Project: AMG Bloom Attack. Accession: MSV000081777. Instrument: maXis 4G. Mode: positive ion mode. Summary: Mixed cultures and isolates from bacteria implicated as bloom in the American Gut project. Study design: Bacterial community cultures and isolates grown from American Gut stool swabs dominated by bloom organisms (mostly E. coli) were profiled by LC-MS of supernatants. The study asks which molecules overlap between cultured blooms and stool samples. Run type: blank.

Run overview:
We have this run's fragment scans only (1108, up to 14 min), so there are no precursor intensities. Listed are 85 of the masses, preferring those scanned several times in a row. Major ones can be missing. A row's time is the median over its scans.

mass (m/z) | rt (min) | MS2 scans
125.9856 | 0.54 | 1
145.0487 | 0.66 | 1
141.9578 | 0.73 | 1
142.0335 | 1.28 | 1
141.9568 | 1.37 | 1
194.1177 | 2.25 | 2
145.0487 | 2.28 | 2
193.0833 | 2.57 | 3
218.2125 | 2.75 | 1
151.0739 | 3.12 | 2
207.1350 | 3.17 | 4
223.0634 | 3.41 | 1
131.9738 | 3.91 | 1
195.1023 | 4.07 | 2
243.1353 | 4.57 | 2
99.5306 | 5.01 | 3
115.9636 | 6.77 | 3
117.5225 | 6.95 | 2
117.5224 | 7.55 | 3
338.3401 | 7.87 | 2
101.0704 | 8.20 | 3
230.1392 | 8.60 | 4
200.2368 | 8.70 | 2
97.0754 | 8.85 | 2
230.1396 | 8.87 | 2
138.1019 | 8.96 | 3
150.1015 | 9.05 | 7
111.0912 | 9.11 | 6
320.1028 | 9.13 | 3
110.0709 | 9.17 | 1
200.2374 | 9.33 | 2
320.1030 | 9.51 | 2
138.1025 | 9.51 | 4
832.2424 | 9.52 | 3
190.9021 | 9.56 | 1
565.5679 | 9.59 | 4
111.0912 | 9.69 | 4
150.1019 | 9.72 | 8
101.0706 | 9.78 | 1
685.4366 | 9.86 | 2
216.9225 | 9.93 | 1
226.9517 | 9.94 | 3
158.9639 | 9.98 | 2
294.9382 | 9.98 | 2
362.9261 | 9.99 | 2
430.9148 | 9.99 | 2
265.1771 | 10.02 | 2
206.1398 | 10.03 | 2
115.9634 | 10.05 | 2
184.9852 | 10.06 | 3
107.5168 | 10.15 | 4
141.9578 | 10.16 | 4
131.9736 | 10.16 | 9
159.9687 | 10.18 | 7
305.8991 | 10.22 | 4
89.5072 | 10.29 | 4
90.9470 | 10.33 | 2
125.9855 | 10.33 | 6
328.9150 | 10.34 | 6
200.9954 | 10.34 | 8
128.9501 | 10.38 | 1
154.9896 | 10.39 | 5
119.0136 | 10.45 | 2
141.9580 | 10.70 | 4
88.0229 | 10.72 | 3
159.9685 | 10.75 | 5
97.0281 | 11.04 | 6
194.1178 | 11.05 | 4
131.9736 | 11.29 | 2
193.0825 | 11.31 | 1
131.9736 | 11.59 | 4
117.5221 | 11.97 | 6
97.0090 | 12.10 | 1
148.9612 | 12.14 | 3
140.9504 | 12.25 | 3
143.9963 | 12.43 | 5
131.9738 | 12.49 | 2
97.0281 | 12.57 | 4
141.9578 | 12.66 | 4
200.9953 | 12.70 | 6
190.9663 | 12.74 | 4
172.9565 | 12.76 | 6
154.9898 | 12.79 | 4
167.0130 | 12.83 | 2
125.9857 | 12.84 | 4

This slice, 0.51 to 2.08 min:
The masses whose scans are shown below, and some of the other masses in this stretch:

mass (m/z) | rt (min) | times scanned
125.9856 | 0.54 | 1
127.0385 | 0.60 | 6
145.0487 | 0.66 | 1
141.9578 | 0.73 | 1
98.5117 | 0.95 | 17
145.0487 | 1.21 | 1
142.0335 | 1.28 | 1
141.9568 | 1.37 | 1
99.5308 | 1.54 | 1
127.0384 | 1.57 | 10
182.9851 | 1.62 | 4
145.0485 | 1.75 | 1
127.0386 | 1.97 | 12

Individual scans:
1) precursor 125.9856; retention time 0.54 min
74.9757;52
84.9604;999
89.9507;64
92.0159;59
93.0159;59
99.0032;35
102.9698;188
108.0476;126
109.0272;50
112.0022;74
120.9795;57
Probably not a sample metabolite as such: calcium adduct ion, CaC3H4NO2+.

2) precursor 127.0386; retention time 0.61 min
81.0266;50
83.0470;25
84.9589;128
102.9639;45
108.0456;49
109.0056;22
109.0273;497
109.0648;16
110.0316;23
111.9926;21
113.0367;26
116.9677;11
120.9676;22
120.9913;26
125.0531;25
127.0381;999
The ion is C6H7O3+. A better scan would help confirm this.
Fragment ions:
  m/z 109.0273 C6H5O2+ (loss of H2O)
  m/z 127.0381 precursor

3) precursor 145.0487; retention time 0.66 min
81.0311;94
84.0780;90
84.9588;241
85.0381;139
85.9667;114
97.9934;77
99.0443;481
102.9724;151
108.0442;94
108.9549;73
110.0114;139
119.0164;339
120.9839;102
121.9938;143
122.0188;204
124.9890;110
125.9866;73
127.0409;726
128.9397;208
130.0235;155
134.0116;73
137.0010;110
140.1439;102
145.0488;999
Ion formula probably C6H9O4+. This ion alone may not settle the call.

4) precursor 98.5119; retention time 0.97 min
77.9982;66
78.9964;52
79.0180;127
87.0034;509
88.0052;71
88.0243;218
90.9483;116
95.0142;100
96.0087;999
No confident formula. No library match.

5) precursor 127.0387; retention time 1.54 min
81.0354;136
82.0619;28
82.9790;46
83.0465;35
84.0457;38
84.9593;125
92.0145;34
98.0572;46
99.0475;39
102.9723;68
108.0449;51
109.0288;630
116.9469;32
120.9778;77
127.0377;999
The ion is C6H7O3+. A better scan would help confirm this.
Fragment ions:
  m/z 109.0288 C6H5O2+ (loss of H2O)
  m/z 127.0377 precursor

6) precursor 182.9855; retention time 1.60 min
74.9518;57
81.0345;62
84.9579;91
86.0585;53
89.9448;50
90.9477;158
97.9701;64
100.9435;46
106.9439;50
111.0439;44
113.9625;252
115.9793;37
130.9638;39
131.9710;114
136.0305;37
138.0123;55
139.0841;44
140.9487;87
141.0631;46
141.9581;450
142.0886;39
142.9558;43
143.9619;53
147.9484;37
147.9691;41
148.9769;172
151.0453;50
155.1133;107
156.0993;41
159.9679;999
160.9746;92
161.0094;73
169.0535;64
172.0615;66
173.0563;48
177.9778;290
Reads as inorganic or metal-containing ion.

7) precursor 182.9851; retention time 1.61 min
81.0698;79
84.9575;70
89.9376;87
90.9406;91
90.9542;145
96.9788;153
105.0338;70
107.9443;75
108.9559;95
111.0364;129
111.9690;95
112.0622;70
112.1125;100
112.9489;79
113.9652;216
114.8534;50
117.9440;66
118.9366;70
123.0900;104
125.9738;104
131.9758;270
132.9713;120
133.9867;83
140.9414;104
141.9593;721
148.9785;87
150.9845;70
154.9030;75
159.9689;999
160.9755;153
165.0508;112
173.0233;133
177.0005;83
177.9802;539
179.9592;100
Reads as inorganic or metal-containing ion. A better scan would help confirm this.

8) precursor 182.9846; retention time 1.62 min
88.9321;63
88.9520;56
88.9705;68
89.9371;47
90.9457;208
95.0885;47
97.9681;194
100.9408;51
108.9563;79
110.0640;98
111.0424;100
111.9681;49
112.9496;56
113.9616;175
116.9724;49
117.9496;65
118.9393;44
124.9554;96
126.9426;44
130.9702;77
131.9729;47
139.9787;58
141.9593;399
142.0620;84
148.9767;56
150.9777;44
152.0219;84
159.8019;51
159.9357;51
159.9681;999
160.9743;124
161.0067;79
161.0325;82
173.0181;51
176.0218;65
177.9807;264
Reads as inorganic or metal-containing ion. A better scan would help confirm this.

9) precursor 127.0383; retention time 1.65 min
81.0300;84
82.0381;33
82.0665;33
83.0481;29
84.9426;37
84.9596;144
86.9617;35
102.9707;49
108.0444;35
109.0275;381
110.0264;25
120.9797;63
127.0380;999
The ion is C6H7O3+. A better scan would help confirm this.
Fragment ions:
  m/z 83.0481 C5H7O+ (loss of CO2)
  m/z 109.0275 C6H5O2+ (loss of H2O)
  m/z 127.0380 precursor

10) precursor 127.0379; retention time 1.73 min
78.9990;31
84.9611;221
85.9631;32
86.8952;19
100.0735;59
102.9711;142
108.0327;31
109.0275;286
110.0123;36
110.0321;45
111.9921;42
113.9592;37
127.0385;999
The ion is C6H7O3+. A better scan would help confirm this.

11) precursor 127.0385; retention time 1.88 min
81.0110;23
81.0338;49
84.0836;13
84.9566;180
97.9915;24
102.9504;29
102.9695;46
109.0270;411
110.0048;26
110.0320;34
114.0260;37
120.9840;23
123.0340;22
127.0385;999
The ion is C6H7O3+. A better scan would help confirm this.
Fragment ions:
  m/z 81.0338 C5H5O+ (loss of CH2O2)
  m/z 109.0270 C6H5O2+ (loss of H2O)
  m/z 127.0385 precursor

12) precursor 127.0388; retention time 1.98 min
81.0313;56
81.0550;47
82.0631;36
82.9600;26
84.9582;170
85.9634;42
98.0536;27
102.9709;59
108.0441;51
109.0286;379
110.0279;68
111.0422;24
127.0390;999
The ion is C6H7O3+.

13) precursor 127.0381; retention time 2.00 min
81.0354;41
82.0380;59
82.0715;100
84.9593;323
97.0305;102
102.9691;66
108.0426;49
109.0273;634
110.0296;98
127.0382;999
The ion is C6H7O3+. A better scan would help confirm this.

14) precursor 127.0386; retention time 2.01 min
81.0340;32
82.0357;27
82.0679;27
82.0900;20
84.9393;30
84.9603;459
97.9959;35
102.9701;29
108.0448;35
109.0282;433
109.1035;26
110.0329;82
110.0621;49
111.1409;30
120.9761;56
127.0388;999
The ion is C6H7O3+. A better scan would help confirm this.

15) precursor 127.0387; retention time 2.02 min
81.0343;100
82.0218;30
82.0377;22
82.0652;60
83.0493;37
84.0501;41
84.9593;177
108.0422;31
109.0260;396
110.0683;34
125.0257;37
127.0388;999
The ion is C6H7O3+. A better scan would help confirm this.

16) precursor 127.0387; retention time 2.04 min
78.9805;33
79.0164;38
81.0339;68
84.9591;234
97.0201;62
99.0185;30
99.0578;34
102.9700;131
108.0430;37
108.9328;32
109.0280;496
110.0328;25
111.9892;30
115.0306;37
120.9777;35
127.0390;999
The ion is C6H7O3+. A better scan would help confirm this.
Fragment ions:
  m/z 79.0164 C5H3O+ (loss of CH4O2)
  m/z 81.0339 C5H5O+ (loss of CH2O2)
  m/z 109.0280 C6H5O2+ (loss of H2O)
  m/z 127.0390 precursor

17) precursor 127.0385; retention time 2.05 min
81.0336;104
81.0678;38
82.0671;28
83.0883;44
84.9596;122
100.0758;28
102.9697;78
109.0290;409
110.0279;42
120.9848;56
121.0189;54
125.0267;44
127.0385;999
The ion is C6H7O3+. A better scan would help confirm this.
Fragment ions:
  m/z 81.0336 C5H5O+ (loss of CH2O2)
  m/z 109.0290 C6H5O2+ (loss of H2O)
  m/z 127.0385 precursor

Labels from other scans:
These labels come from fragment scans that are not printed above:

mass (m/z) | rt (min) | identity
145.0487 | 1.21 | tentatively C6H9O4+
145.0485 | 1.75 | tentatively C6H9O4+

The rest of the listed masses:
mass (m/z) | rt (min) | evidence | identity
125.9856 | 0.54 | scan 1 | probably a calcium adduct ion
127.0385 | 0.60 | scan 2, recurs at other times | probably C6H7O3+ (perhaps background, or a peak's tail)
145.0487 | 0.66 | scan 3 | tentatively C6H9O4+
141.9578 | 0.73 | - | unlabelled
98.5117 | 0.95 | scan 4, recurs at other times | unlabelled (perhaps background, or a peak's tail)
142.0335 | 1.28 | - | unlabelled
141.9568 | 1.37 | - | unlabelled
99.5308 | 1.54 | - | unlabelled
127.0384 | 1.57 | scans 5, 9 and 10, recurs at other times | probably C6H7O3+ (perhaps background, or a peak's tail)
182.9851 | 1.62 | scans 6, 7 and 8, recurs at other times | probably an inorganic or metal-containing ion (perhaps background, or a peak's tail)
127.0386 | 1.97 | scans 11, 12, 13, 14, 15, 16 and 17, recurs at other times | probably C6H7O3+ (perhaps background, or a peak's tail)